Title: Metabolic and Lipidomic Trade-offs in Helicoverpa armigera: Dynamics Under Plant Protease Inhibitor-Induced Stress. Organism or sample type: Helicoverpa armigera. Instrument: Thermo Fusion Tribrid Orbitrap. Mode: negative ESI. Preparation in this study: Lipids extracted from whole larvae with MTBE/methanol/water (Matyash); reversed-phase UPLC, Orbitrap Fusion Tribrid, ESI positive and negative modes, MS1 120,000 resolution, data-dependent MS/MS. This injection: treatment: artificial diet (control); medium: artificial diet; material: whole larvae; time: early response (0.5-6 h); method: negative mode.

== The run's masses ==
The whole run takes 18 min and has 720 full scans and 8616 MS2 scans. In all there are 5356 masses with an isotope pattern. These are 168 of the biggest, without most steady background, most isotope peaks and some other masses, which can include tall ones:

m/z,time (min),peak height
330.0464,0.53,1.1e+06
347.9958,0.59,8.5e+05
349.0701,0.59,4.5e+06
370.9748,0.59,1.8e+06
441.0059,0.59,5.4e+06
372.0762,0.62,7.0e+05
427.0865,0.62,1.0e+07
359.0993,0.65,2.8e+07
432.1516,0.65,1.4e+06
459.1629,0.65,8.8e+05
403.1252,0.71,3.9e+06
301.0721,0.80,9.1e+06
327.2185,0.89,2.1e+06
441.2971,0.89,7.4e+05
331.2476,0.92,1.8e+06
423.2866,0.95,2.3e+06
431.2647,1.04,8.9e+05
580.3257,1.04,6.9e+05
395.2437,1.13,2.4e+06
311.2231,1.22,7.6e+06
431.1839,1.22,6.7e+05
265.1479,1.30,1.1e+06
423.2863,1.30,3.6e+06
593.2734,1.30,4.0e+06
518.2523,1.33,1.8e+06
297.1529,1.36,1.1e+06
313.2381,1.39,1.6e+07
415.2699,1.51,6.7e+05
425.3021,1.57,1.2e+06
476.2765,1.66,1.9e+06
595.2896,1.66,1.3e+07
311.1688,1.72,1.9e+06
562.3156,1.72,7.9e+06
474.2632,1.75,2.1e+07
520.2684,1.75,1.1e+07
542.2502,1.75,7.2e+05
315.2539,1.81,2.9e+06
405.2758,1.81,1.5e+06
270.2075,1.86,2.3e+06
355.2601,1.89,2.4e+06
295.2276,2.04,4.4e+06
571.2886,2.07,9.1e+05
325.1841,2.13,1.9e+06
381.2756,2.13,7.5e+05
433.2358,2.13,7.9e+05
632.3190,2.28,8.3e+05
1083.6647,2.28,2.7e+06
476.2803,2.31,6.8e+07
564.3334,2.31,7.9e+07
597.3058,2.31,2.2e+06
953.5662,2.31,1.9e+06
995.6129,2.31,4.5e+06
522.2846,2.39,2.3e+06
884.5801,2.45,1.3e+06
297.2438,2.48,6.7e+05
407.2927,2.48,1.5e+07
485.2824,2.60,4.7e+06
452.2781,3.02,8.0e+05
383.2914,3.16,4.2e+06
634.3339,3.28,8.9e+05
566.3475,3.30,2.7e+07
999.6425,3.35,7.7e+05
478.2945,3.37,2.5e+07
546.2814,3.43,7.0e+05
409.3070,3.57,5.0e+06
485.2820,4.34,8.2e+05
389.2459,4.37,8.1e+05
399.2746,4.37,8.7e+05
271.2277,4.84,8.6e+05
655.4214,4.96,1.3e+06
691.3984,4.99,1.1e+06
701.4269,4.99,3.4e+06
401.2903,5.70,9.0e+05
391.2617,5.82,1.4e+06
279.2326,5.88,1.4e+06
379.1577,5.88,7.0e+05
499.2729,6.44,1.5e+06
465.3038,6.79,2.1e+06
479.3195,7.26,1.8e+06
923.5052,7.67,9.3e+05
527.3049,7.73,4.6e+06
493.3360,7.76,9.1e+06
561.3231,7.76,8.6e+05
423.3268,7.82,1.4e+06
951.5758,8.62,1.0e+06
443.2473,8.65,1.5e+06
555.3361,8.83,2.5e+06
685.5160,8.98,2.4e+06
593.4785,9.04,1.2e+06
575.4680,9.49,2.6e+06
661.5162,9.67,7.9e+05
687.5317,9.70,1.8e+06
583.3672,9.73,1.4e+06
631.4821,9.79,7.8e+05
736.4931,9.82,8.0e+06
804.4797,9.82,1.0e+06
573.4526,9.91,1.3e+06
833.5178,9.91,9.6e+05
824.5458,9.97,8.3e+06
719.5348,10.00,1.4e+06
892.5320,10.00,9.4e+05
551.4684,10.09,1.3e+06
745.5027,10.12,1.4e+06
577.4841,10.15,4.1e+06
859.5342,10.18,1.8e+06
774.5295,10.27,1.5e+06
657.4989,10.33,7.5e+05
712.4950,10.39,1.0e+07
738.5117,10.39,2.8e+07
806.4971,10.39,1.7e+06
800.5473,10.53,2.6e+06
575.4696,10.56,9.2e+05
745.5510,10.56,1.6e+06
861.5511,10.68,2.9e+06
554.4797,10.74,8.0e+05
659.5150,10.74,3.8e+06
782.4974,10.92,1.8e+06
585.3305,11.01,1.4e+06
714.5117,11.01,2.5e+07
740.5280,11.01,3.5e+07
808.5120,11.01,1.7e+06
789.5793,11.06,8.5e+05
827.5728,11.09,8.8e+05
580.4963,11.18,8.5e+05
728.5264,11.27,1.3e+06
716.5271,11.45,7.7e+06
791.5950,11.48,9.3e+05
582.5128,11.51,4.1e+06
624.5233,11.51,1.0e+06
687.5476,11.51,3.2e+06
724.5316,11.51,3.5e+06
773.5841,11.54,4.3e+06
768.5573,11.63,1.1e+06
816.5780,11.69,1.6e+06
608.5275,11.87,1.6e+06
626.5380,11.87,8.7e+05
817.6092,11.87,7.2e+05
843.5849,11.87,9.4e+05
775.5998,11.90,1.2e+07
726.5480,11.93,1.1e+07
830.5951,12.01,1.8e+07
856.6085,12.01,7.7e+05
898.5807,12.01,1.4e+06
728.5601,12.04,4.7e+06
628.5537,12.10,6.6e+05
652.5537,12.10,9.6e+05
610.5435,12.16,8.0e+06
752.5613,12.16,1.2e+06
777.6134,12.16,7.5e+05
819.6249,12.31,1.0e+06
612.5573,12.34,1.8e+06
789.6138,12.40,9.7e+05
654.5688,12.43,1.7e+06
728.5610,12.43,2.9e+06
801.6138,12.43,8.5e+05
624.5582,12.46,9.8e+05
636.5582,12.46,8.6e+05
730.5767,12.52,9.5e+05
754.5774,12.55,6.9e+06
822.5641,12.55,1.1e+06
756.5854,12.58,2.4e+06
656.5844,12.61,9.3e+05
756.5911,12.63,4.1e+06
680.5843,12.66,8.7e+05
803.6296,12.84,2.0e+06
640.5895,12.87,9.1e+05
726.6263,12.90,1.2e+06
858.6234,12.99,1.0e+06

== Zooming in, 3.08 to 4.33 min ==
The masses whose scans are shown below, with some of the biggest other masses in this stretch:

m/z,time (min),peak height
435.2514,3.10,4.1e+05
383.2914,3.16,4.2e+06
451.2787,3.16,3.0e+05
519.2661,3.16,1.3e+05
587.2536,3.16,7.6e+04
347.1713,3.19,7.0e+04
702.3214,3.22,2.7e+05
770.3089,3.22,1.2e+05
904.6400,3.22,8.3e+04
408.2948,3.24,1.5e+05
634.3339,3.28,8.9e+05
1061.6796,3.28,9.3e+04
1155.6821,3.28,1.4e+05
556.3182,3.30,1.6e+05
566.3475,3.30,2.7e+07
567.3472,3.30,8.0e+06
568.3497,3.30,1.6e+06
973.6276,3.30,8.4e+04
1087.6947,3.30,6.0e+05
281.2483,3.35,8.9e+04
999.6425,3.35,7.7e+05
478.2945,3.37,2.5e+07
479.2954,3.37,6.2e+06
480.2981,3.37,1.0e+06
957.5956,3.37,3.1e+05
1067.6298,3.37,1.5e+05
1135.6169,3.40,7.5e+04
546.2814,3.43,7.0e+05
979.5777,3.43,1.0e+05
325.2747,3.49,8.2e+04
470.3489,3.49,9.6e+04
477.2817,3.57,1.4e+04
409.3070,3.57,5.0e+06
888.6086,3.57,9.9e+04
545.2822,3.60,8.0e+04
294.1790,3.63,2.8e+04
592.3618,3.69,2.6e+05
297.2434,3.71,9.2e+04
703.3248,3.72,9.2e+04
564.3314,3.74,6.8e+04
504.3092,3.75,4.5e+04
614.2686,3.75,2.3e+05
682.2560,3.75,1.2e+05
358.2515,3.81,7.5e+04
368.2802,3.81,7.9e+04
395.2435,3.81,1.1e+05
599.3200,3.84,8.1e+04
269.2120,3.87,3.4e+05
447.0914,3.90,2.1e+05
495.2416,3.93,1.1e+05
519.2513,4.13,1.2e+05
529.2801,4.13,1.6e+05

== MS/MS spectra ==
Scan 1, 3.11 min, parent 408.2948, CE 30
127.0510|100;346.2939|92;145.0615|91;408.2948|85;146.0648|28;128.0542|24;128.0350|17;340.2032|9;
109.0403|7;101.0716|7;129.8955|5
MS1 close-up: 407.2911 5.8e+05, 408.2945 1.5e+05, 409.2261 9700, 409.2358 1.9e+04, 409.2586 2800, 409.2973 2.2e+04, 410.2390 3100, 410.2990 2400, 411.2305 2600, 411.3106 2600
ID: Probably FA 18:2 amide of glutamine, C23H40N2O4, as [M-H]-. What was isolated is the M+1 isotope of that ion. (p = 0.85)

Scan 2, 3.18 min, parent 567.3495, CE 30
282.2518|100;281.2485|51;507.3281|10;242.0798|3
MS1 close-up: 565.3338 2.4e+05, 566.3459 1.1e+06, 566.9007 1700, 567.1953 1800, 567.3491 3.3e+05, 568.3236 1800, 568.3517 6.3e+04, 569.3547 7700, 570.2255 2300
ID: Composition C27H53NO9P-; not identified further. What was isolated is the M+1 isotope of that ion.

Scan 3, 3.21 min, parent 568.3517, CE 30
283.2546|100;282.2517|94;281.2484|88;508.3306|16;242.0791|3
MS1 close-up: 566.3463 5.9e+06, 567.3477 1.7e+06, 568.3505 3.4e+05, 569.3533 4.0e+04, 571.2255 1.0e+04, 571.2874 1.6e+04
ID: Tentatively the lipid LPC 18:1 (C26H52NO7P, [M+HCOO]-). What was isolated is the M+2 isotope of that ion. (p = 0.52)

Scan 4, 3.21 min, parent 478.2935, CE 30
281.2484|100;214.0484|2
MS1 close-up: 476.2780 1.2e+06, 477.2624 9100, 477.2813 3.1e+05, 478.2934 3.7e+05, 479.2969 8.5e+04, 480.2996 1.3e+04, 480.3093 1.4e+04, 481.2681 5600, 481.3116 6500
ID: Probably LPE 18:1, C23H46NO7P, as [M-H]-. (p = 0.81).
Fragment ions:
281.2484 C18H33O2- (C5H12NO5P lost)

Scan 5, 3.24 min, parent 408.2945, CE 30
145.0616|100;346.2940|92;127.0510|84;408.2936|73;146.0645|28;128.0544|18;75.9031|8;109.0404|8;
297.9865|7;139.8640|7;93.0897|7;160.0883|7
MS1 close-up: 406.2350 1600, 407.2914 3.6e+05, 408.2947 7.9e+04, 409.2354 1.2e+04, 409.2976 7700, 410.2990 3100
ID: Probably FA 18:2 amide of glutamine, C23H40N2O4, as [M-H]-. What was isolated is the M+1 isotope of that ion. (p = 0.84)

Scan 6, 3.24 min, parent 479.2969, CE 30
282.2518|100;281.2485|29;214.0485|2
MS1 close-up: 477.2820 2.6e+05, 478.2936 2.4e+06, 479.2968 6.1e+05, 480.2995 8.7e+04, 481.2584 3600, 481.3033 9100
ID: Composition C23H45NO7P-; not identified further. What was isolated is the M+1 isotope of that ion.

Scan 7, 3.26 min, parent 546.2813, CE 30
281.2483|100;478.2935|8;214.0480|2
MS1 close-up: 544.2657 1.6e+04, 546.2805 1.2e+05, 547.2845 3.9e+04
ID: Comes out with scan 4, and together they fit one molecule, C23H46NO7P, as [M-H]- there and [M-H+HCOONa]- here. Tentatively the lipid LPE 18:1 (C23H46NO7P, [M-H+HCOONa]-). Another ion of the same compound would help confirm this. (p = 0.52).
Fragment ions:
281.2483 C18H33O2-

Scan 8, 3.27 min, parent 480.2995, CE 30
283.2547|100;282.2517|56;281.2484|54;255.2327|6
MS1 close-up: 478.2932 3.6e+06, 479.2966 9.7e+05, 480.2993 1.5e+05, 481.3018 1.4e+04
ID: Tentatively the lipid LPE 18:1 (C23H46NO7P, [M-H]-). What was isolated is the M+2 isotope of that ion. (p = 0.52)

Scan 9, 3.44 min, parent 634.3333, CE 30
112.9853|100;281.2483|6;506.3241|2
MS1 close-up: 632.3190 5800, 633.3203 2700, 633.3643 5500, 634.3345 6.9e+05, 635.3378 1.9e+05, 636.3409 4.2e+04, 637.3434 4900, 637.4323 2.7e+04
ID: Composition C28H54NNaO11P-; not identified further. Another ion of the same compound would help confirm this. (p = 0.98).
Fragment ions:
112.9853 C2H2NaO4-
281.2483 C18H33O2-

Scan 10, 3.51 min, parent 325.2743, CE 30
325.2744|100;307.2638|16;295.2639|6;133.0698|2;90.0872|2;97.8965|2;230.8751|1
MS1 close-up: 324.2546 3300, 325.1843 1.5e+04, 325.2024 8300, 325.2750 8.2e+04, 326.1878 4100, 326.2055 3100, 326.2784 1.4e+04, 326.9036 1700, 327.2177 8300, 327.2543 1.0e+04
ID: Composition C20H37O3-; not identified further. (p = 0.98).
Candidates for C20H38O3 [M-H]-, with the chance of each:
18-(oxiran-2-yl)octadecanoic acid, O=C(O)CCCCCCCCCCCCCCCCCC1CO1: 0.20
other: 0.80
Fragment ions:
295.2639 C19H35O2- (CH2O lost)
307.2638 C20H35O2- (H2O lost)
325.2744 precursor

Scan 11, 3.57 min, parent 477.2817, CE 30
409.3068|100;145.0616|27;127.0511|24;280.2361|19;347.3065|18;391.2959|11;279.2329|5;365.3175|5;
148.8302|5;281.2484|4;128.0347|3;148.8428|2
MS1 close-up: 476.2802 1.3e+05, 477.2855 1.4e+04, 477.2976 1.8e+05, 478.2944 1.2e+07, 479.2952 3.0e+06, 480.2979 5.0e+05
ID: Composition C23H43NO7P-; not identified further. What was isolated is the M+1 isotope of that ion. The spectrum may be mixed.

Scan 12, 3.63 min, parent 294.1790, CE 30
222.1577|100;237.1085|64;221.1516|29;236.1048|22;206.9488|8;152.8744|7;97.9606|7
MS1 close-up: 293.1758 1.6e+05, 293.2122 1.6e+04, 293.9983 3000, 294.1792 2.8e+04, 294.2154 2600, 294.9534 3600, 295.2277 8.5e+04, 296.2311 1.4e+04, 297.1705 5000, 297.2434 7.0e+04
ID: Composition C17H25O4-; not identified further. What was isolated is the M+1 isotope of that ion.

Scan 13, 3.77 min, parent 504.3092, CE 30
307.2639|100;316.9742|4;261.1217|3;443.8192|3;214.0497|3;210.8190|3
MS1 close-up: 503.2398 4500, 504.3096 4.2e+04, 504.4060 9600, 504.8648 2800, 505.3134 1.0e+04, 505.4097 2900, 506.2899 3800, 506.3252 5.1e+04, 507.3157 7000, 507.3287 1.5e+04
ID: [M-H]- of LPE 20:2, C25H48NO7P (rule-based lipid annotation).
Fragment ions:
307.2639 C20H35O2- (C5H12NO5P lost)

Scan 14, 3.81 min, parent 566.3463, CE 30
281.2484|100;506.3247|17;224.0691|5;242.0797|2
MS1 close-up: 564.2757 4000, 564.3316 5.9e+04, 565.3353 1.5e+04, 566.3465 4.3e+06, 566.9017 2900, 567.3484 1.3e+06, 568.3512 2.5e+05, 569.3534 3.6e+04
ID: Ion C27H53NO9P-, likely [M+HCOO]- of C26H52NO7P; structure open. (p = 0.99). Class: Glycerophospholipids.
Fragment ions:
224.0691 C7H15NO5P-
281.2484 C18H33O2-
506.3247 C25H49NO7P- (C2H4O2 lost)

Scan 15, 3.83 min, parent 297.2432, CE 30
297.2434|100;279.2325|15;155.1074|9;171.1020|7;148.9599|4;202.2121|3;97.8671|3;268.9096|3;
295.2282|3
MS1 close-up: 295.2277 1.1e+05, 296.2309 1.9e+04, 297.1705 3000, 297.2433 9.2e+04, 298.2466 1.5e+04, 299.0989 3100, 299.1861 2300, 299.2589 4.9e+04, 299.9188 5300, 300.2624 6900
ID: Composition C18H33O3-; not identified further. (p = 1.00). Class: Fatty Acyls.
Fragment ions:
155.1074 C9H15O2- (C9H18O lost)
171.1020 C9H15O3- (C9H18 lost)
279.2325 C18H31O2- (H2O lost)
297.2434 precursor

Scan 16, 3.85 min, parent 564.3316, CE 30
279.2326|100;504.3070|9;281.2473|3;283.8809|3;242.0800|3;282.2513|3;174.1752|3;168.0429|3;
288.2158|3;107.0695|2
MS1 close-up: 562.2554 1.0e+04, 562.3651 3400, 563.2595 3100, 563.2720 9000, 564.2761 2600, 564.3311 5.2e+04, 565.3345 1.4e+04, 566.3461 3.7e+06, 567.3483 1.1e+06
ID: Fragments are those of a lysophosphatidylcholine. Mass fits LPC 18:2, C26H50NO7P, as [M+HCOO]-.
Fragment ions:
279.2326 C18H31O2-
504.3070 C25H47NO7P- (C2H4O2 lost)

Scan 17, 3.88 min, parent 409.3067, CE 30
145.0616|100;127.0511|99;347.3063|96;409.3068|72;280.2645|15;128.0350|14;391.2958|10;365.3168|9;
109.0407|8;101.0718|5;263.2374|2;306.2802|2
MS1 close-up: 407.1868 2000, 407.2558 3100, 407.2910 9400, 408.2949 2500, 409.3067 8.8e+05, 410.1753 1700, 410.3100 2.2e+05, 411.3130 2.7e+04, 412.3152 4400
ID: Composition C23H41N2O4-; not identified further. (p = 1.00). Class: Carboxylic acids and derivatives.
Fragment ions:
101.0718 C4H9N2O-
109.0407 C5H5N2O-
127.0511 C5H7N2O2-
128.0350 C5H6NO3-
145.0616 C5H9N2O3-
280.2645 C18H34NO- (C5H7NO3 lost)
347.3063 C22H39N2O- (CH2O3 lost)
365.3168 C22H41N2O2- (CO2 lost)
391.2958 C23H39N2O3- (H2O lost)
409.3068 precursor

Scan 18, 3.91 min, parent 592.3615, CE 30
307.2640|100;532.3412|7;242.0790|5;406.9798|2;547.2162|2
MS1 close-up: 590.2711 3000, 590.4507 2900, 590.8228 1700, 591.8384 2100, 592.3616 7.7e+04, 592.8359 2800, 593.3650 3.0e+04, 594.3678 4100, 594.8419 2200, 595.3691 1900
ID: Level 3: LPC 20:2 | C28H54NO7P | [M+HCOO]-.
Fragment ions:
242.0790 C7H17NO6P-
307.2640 C20H35O2-
532.3412 C27H51NO7P- (C2H4O2 lost)

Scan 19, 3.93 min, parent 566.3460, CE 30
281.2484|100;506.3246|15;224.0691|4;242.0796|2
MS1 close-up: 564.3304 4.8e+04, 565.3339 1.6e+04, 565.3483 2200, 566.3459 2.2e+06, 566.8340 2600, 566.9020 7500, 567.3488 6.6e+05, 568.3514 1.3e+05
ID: Ion C27H53NO9P-, likely [M+HCOO]- of C26H52NO7P; structure open. (p = 0.99). Class: Glycerophospholipids.
Fragment ions:
281.2484 C18H33O2-
506.3246 C25H49NO7P- (C2H4O2 lost)

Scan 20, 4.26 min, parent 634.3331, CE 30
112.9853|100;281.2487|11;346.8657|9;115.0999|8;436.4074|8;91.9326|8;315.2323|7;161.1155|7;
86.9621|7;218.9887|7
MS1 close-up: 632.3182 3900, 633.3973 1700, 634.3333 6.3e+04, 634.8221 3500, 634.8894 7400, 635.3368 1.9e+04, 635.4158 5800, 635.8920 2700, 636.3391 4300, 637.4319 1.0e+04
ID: This mass peaks at the same time as that of scan 14, and together they fit one molecule, C26H52NO7P, as [M+HCOO]- there and [M+HCOO+HCOONa]- here. So this ion is probably C28H54NNaO11P-.
Fragment ions:
112.9853 C2H2NaO4-
281.2487 C18H33O2-

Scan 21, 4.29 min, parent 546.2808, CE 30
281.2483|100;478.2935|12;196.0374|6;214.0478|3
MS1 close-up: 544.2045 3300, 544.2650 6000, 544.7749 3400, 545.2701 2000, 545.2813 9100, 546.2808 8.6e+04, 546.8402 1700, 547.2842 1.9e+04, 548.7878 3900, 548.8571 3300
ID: This mass peaks at the same time as that of scan 4, and the two masses fit one molecule, C23H46NO7P, as [M-H]- there and [M-H+HCOONa]- here. Probably LPE 18:1, C23H46NO7P, as [M-H+HCOONa]-. Another ion of the same compound would help confirm this. (p = 0.73).
Fragment ions:
281.2483 C18H33O2-

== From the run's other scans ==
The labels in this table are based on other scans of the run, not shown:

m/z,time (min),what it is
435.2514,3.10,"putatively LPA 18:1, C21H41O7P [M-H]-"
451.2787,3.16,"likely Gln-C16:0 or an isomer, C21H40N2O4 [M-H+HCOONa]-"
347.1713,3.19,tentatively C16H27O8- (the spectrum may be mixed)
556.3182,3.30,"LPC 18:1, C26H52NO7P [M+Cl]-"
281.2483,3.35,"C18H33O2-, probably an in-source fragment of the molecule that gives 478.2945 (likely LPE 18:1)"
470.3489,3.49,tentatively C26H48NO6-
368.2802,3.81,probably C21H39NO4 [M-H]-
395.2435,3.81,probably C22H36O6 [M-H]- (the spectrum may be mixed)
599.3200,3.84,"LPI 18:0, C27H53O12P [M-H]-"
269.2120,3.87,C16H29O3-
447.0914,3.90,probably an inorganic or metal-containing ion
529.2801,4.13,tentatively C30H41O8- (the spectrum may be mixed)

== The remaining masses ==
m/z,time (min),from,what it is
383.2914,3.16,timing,probably [M-H]- of the molecule that gives 451.2787 (likely Gln-C16:0 or an isomer)
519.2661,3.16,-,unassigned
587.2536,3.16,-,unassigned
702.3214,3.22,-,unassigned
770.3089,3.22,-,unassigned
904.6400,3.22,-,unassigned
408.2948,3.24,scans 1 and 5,perhaps an isotope peak of C23H39N2O4-
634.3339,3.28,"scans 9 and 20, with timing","probably C28H54NNaO11P-, though it may just be [M+CF3COO]- of the molecule that gives 556.3182 (LPC 18:1)"
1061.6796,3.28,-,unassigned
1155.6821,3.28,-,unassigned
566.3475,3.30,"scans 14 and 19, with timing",probably [M+HCOO]- of the molecule that gives 556.3182 (LPC 18:1)
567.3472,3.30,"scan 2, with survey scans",probably an isotope peak of 566.3475
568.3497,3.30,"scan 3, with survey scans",probably an isotope peak of 566.3475
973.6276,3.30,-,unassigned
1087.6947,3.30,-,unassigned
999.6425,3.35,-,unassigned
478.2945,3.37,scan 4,"likely LPE 18:1, C23H46NO7P [M-H]-"
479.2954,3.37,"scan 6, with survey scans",probably an isotope peak of 478.2945
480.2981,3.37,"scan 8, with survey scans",probably an isotope peak of 478.2945
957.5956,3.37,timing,probably [2M-H]- of the molecule that gives 478.2945 (likely LPE 18:1)
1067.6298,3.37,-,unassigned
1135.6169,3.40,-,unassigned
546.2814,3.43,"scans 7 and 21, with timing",probably [M-H+HCOONa]- of the molecule that gives 478.2945 (likely LPE 18:1)
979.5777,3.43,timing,probably [2M+Na-2H]- of the molecule that gives 478.2945 (likely LPE 18:1)
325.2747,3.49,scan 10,C20H37O3-
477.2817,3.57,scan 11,perhaps an isotope peak of C23H43NO7P-
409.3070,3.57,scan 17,C23H41N2O4-
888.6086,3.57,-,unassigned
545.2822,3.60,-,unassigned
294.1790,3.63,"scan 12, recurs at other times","perhaps an isotope peak of C17H25O4- (perhaps background, or a peak's tail)"
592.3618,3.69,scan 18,"LPC 20:2, C28H54NO7P [M+HCOO]-"
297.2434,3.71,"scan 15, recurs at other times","C18H33O3- (perhaps background, or a peak's tail)"
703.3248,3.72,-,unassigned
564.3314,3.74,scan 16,"LPC 18:2, C26H50NO7P [M+HCOO]-"
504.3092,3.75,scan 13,"LPE 20:2, C25H48NO7P [M-H]-"
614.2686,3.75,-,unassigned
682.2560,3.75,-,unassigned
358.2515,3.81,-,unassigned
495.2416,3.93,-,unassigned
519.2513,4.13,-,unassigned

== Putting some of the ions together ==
- At 3.16 min, 2 masses probably come from one molecule, likely Gln-C16:0 or an isomer (C21H40N2O4): 451.2787 [M-H+HCOONa]- and 383.2914 [M-H]-.
- At 3.30 min, 2 masses probably come from one molecule, LPC 18:1 (C26H52NO7P): 556.3182 [M+Cl]- and 566.3475 [M+HCOO]-.
- At 3.37 min, 5 masses probably come from one molecule, likely LPE 18:1 (C23H46NO7P): 478.2945 [M-H]-, 546.2814 [M-H+HCOONa]-, 957.5956 [2M-H]-, 979.5777 [2M+Na-2H]- and 281.2483 fragment.